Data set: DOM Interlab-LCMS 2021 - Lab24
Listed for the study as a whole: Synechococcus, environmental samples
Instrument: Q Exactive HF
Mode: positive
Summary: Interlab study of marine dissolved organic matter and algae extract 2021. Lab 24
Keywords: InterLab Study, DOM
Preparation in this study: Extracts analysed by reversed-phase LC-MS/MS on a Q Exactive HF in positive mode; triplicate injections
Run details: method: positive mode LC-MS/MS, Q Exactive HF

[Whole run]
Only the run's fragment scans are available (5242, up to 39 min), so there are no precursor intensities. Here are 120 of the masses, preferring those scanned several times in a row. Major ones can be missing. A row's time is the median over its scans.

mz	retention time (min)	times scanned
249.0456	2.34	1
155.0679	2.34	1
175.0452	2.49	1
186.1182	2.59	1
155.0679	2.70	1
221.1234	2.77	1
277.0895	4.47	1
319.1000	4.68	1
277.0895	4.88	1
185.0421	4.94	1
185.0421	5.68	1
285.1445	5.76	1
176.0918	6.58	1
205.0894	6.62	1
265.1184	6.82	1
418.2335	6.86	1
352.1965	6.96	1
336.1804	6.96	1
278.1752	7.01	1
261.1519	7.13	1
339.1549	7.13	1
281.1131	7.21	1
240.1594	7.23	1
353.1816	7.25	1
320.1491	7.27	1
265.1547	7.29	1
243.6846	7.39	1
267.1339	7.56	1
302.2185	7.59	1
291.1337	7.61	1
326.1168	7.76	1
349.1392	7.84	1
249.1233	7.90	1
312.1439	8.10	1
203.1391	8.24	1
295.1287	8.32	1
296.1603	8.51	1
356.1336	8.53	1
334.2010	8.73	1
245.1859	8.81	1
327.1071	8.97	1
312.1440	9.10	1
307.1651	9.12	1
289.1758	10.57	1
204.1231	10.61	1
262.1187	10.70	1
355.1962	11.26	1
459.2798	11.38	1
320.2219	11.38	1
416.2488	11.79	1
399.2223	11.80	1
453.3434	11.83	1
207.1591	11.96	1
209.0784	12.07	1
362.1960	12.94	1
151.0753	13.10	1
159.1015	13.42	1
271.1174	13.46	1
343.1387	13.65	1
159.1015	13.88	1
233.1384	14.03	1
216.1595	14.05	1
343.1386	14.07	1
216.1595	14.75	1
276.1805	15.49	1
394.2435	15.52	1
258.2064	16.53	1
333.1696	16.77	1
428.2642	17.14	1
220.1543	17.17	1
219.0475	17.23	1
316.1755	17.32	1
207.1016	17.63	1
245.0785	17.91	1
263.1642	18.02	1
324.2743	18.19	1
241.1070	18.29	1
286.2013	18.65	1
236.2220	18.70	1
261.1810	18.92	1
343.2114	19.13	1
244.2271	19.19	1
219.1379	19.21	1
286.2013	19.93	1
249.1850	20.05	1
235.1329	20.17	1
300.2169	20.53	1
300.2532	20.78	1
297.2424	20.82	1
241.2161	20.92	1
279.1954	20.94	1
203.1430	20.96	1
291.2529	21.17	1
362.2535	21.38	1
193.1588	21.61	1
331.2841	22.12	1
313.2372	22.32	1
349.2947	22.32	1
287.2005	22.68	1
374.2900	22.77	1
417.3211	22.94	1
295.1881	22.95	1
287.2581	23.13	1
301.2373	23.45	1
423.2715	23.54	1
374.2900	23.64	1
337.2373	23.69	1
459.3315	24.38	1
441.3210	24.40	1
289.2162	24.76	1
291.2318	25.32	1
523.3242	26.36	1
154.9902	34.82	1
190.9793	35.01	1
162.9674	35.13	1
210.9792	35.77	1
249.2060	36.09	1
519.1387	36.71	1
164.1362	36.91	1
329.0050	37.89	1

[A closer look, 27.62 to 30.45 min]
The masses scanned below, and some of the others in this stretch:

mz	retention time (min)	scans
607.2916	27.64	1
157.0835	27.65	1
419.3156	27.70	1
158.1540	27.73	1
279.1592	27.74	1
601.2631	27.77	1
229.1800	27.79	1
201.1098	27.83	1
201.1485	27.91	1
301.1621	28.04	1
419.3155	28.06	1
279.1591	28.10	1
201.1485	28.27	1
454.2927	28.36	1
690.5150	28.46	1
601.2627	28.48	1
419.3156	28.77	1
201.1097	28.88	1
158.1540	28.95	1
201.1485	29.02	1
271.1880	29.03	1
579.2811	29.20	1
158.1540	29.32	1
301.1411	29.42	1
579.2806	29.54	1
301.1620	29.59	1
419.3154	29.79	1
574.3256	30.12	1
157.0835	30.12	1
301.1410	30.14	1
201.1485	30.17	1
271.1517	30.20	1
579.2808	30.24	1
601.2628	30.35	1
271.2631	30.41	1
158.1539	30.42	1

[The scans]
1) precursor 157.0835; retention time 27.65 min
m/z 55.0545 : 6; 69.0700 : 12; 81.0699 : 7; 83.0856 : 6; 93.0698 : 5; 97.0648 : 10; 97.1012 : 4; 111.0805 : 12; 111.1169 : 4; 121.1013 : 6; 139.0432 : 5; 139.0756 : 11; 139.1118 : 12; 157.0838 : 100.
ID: C6H14NaO3+; most likely C6H14O3 as [M+Na]+. No structure assigned.

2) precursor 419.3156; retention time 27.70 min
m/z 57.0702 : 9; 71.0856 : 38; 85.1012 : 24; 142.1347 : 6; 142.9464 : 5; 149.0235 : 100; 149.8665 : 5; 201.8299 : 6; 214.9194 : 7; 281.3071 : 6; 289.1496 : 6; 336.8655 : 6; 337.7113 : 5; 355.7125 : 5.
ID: Likely Diisononyl phthalate, CC(C)CCCCCCOC(=O)c1ccccc1C(=O)OCCCCCCC(C)C or a close isomer (C26H42O4, [M+H]+). This scan alone may not settle the call. Estimated probability 0.71.
Assigned peaks: 149.0235 C8H5O3+; 85.1012 C6H13+; 71.0856 C5H11+; 57.0702 C4H9+

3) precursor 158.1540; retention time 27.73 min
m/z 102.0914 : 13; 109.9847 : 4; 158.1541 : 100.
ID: C9H20NO+; most likely C9H19NO as [M+H]+. No structure assigned. This scan alone may not settle the call. Estimated probability 0.85.
Assigned peaks: 158.1541 precursor; 102.0914 C5H12NO+ (C4H8 lost)

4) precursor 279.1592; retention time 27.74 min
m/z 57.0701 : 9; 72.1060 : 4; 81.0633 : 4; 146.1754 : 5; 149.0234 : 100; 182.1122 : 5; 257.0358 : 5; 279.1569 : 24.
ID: C16H23O4+; most likely C16H22O4 as [M+H]+. No structure assigned. Estimated probability 0.96.
Assigned peaks: 279.1569 precursor; 149.0234 C8H5O3+ (C8H18O lost); 57.0701 C4H9+

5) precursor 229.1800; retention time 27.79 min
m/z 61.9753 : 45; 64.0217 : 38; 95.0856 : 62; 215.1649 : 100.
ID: Composition C13H25O3+; not identified further. Estimated probability 0.91.
Assigned peaks: 215.1649 C12H23O3+ (CH2 lost); 95.0856 C7H11+ (C6H14O3 lost)

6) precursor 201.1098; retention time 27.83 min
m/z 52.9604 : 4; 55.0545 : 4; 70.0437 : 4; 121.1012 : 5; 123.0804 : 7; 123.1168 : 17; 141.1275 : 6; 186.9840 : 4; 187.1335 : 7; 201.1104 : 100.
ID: Tentative composition C8H18NaO4+. This scan alone may not settle the call.

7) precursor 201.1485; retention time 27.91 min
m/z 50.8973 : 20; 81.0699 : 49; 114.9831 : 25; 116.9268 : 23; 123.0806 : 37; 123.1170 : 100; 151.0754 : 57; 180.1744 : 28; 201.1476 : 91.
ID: C11H21O3+; most likely C11H20O3 as [M+H]+. No structure assigned. Estimated probability 0.79.
Assigned peaks: 201.1476 precursor; 123.1170 C9H15+ (C2H6O3 lost); 123.0806 C8H11O+; 81.0699 C6H9+ (C5H12O3 lost)

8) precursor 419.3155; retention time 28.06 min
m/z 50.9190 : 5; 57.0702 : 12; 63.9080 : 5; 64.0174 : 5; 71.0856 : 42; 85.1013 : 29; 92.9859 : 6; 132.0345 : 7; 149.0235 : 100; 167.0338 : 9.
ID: Formula candidates: C26H43O4+ 0.89. If C26H43O4+: assigned product ions: 167.0338 C8H7O4+, 149.0235 C8H5O3+, 85.1013 C6H13+, 71.0856 C5H11+, 57.0702 C4H9+.

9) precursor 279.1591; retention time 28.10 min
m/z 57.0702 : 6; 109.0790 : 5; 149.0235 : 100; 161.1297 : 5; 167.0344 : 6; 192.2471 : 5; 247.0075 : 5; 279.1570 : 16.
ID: Tentatively MEHP, CCCCC(CC)COC(=O)c1ccccc1C(=O)O or a related isomer (C16H22O4, [M+H]+). Estimated probability 0.65. Class: Benzene and substituted derivatives.
Assigned peaks: 279.1570 precursor; 167.0344 C8H7O4+ (C8H16 lost); 149.0235 C8H5O3+ (C8H18O lost); 57.0702 C4H9+
Candidates for C16H22O4 [M+H]+, with the chance of each: MEHP, CCCCC(CC)COC(=O)c1ccccc1C(=O)O: 0.32; Octyl hydrogen phthalate, CCCCCCCCOC(=O)c1ccccc1C(=O)O: 0.04; something else: 0.64

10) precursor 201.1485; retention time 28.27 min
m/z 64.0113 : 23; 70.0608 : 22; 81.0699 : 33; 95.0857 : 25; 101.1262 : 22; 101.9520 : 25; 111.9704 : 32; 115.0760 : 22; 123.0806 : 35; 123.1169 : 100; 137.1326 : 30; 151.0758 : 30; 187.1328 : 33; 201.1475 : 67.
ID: C11H21O3+; most likely C11H20O3 as [M+H]+. No structure assigned. Estimated probability 0.90.
Assigned peaks: 201.1475 precursor; 187.1328 C10H19O3+ (CH2 lost); 137.1326 C10H17+ (CH2O2 + H2O lost); 123.1169 C9H15+ (C2H6O3 lost); 123.0806 C8H11O+; 115.0760 C6H11O2+ (C5H10O lost); 95.0857 C7H11+ (C4H10O3 lost); 81.0699 C6H9+ (C5H12O3 lost)

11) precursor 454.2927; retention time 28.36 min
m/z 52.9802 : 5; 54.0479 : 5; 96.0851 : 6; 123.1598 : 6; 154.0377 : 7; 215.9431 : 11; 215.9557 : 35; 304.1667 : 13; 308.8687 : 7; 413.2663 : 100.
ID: Tentative composition C21H45NO7P+. Estimated probability 0.66.
Assigned peaks: 413.2663 C19H42O7P+ (C2H3N lost)

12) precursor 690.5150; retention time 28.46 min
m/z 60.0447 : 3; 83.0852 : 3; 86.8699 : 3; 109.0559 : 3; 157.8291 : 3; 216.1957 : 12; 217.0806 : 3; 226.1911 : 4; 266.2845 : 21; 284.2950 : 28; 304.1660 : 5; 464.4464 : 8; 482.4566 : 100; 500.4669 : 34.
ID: Probably HexCer 31:1;O4, C37H71NO10, as [M+H]+. Estimated probability 0.79.
Assigned peaks: 500.4669 C30H62NO4+ (C7H10O6 lost); 482.4566 C30H60NO3+; 464.4464 C30H58NO2+; 284.2950 C18H38NO+; 266.2845 C18H36N+; 216.1957 C12H26NO2+

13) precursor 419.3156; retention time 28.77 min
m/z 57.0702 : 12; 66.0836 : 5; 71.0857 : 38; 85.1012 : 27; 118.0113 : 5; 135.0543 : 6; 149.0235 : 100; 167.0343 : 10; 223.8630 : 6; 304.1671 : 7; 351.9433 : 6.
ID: Formula candidates: C26H43O4+ 0.88. The first would be C26H42O4 as [M+H]+. If C26H43O4+: fragments: 167.0343 C8H7O4+, 149.0235 C8H5O3+, 85.1012 C6H13+, 71.0857 C5H11+, 57.0702 C4H9+.

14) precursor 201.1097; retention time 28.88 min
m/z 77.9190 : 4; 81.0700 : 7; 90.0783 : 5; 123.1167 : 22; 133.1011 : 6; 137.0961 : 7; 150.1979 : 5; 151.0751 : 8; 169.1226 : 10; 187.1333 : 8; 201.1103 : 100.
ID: Tentative composition C8H18NaO4+. This scan alone may not settle the call.

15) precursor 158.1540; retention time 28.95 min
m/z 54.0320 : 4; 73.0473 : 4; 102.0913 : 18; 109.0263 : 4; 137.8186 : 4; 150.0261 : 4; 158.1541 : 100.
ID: C9H20NO+; most likely C9H19NO as [M+H]+. No structure assigned.

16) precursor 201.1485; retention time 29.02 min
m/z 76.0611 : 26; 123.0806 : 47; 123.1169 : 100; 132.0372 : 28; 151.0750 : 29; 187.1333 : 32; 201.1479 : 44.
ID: C11H21O3+; most likely C11H20O3 as [M+H]+. No structure assigned. Estimated probability 0.82.
Assigned peaks: 201.1479 precursor; 187.1333 C10H19O3+ (CH2 lost); 123.1169 C9H15+ (C2H6O3 lost); 123.0806 C8H11O+

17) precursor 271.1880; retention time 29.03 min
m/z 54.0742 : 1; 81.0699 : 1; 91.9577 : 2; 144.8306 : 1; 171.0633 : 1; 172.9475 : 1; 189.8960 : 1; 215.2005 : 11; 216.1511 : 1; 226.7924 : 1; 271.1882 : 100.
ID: Formula candidates: C13H28NaO4+ 0.08.

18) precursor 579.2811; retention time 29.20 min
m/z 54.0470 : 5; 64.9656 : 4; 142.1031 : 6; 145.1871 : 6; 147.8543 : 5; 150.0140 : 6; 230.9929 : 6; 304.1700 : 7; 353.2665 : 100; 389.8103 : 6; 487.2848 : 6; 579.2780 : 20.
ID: Tentatively the lipid SQMG 16:0 (C25H48O11S, [M+Na]+). Estimated probability 0.51.
Assigned peaks: 579.2780 precursor; 353.2665 C19H38NaO4+

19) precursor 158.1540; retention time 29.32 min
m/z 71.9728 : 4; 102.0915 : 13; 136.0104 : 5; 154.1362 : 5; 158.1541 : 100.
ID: C9H20NO+; most likely C9H19NO as [M+H]+. No structure assigned.

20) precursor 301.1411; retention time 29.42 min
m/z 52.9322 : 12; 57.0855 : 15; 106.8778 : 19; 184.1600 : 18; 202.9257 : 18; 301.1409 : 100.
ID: Composition C16H22NaO4+; not identified further. Another ion of the same compound would help confirm this.

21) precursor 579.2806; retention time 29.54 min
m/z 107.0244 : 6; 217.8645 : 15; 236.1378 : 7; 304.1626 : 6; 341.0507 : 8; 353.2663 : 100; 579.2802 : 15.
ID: Tentatively the lipid SQMG 16:0 (C25H48O11S, [M+Na]+). Estimated probability 0.51.
Assigned peaks: 579.2802 precursor; 353.2663 C19H38NaO4+; 341.0507 C9H18NaO10S+

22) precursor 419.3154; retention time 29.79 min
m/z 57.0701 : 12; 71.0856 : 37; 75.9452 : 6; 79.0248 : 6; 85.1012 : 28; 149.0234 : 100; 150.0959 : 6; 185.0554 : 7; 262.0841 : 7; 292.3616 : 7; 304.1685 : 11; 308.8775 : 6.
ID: Formula candidates: C26H43O4+ 0.73. The first would be C26H42O4 as [M+H]+. If C26H43O4+: assigned product ions: 149.0234 C8H5O3+, 85.1012 C6H13+, 71.0856 C5H11+, 57.0701 C4H9+.

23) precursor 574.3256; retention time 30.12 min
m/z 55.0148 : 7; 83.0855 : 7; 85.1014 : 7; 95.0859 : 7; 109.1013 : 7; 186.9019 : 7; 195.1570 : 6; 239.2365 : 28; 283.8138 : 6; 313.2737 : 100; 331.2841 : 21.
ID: Tentatively the lipid SQMG 16:0 (C25H48O11S, [M+NH4]+). Estimated probability 0.57.
Assigned peaks: 331.2841 C19H39O4+; 313.2737 C19H37O3+; 239.2365 C16H31O+; 109.1013 C8H13+; 95.0859 C7H11+; 85.1014 C6H13+; 83.0855 C6H11+

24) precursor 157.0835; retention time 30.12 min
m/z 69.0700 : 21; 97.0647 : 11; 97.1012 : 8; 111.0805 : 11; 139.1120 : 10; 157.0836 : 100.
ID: Tentative composition C6H14NaO3+. This scan alone may not settle the call. Estimated probability 0.87.
Assigned peaks: 157.0836 precursor; 97.0647 C6H9O+; 69.0700 C5H9+

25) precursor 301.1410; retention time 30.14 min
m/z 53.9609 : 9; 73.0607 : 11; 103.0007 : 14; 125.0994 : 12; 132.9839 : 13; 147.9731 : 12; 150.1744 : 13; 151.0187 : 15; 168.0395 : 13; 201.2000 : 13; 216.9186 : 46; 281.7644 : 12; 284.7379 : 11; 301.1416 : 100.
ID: Composition C16H22NaO4+; not identified further. Another ion of the same compound would help confirm this.

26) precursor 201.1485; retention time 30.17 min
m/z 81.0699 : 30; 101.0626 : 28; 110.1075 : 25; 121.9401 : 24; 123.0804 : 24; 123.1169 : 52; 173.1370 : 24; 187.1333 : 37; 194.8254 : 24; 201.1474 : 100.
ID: Tentative composition C11H21O3+. Estimated probability 0.79.
Assigned peaks: 201.1474 precursor; 187.1333 C10H19O3+ (CH2 lost); 123.1169 C9H15+ (C2H6O3 lost); 123.0804 C8H11O+; 81.0699 C6H9+ (C5H12O3 lost)

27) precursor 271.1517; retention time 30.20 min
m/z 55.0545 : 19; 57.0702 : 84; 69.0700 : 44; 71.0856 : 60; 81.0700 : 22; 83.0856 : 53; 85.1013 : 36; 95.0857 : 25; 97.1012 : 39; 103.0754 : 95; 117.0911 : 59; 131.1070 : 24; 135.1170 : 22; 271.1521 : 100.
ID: Low-mass fragments fit 135.1170 C10H15+, 131.1070 C7H15O2+, 117.0911 C6H13O2+, 103.0754 C5H11O2+, 97.1012 C7H13+, 95.0857 C7H11+, 85.1013 C6H13+, 83.0856 C6H11+, 81.0700 C6H9+, 71.0856 C5H11+, 69.0700 C5H9+, 57.0702 C4H9+, 55.0545 C4H7+. Formula candidates: C12H24NaO5+ 0.15.

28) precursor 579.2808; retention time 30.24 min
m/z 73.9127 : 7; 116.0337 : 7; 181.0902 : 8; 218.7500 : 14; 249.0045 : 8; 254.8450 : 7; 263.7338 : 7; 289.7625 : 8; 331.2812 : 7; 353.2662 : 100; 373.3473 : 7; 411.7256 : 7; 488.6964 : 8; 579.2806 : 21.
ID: Tentatively the lipid SQMG 16:0 (C25H48O11S, [M+Na]+). Estimated probability 0.68.
Assigned peaks: 579.2806 precursor; 353.2662 C19H38NaO4+; 249.0045 C6H10NaO7S+; 181.0902 C7H17O3S+

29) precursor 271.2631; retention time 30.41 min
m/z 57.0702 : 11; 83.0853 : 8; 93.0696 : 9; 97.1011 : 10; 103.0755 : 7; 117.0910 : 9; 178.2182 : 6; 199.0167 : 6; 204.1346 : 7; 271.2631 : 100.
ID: C17H35O2+; most likely C17H34O2 as [M+H]+. No structure assigned. Estimated probability 1.00.
Assigned peaks: 271.2631 precursor; 117.0910 C6H13O2+ (C11H22 lost); 103.0755 C5H11O2+ (C12H24 lost); 97.1011 C7H13+ (C10H22O2 lost); 93.0696 C7H9+; 83.0853 C6H11+ (C11H24O2 lost); 57.0702 C4H9+

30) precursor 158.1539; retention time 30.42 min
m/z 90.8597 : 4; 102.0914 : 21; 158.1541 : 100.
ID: C9H20NO+; most likely C9H19NO as [M+H]+. No structure assigned. This scan alone may not settle the call. Estimated probability 0.87.
Assigned peaks: 158.1541 precursor; 102.0914 C5H12NO+ (C4H8 lost)
Candidates for C9H19NO [M+H]+, with the chance of each: N,N-dibutylformamide, CCCCN(C=O)CCCC: 0.16; N-tert-butyl-2,2-dimethylpropanamide, CC(C)(C)NC(=O)C(C)(C)C: 0.03; something else: 0.81

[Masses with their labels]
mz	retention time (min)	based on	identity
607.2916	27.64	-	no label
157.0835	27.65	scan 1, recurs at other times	probably C6H14O3 [M+Na]+ (perhaps background, or a peak's tail)
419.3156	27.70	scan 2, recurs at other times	likely Diisononyl phthalate or an isomer, C26H42O4 [M+H]+, usually a lab contaminant (perhaps background, or a peak's tail)
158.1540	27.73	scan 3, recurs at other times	probably C9H19NO [M+H]+ (perhaps background, or a peak's tail)
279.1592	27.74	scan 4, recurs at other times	probably C16H22O4 [M+H]+ (perhaps background, or a peak's tail)
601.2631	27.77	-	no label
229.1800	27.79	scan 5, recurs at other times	C13H25O3+ (perhaps background, or a peak's tail)
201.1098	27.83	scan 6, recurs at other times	tentatively C8H18NaO4+ (perhaps background, or a peak's tail)
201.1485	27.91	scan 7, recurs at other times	probably C11H20O3 [M+H]+ (perhaps background, or a peak's tail)
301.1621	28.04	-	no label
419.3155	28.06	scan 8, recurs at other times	no label (perhaps background, or a peak's tail)
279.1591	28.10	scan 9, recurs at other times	tentatively MEHP or an isomer, C16H22O4 [M+H]+, usually a lab contaminant (perhaps background, or a peak's tail)
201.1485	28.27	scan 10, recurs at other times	probably C11H20O3 [M+H]+ (perhaps background, or a peak's tail)
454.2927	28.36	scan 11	tentatively C21H45NO7P+
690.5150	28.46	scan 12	likely HexCer 31:1;O4, C37H71NO10 [M+H]+
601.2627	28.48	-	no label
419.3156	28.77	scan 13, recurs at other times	no label (perhaps background, or a peak's tail)
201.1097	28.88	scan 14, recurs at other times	tentatively C8H18NaO4+ (perhaps background, or a peak's tail)
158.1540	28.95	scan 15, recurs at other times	probably C9H19NO [M+H]+ (perhaps background, or a peak's tail)
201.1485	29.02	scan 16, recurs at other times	probably C11H20O3 [M+H]+ (perhaps background, or a peak's tail)
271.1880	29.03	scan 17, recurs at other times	no label (perhaps background, or a peak's tail)
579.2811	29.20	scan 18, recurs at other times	tentatively SQMG 16:0, C25H48O11S [M+Na]+ (perhaps background, or a peak's tail)
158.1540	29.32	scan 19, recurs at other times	probably C9H19NO [M+H]+ (perhaps background, or a peak's tail)
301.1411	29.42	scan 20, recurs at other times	probably C16H22NaO4+ (perhaps background, or a peak's tail)
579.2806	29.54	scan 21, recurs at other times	tentatively SQMG 16:0, C25H48O11S [M+Na]+ (perhaps background, or a peak's tail)
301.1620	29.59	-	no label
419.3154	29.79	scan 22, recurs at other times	no label (perhaps background, or a peak's tail)
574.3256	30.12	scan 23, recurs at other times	tentatively SQMG 16:0, C25H48O11S [M+NH4]+ (perhaps background, or a peak's tail)
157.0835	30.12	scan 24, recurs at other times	tentatively C6H14NaO3+ (perhaps background, or a peak's tail)
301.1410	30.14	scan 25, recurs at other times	probably C16H22NaO4+ (perhaps background, or a peak's tail)
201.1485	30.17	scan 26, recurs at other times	tentatively C11H21O3+ (perhaps background, or a peak's tail)
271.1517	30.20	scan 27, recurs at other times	no label (perhaps background, or a peak's tail)
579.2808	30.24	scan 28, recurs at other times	tentatively SQMG 16:0, C25H48O11S [M+Na]+ (perhaps background, or a peak's tail)
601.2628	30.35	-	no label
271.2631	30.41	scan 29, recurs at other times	probably C17H34O2 [M+H]+ (perhaps background, or a peak's tail)
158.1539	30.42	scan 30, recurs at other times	probably C9H19NO [M+H]+ (perhaps background, or a peak's tail)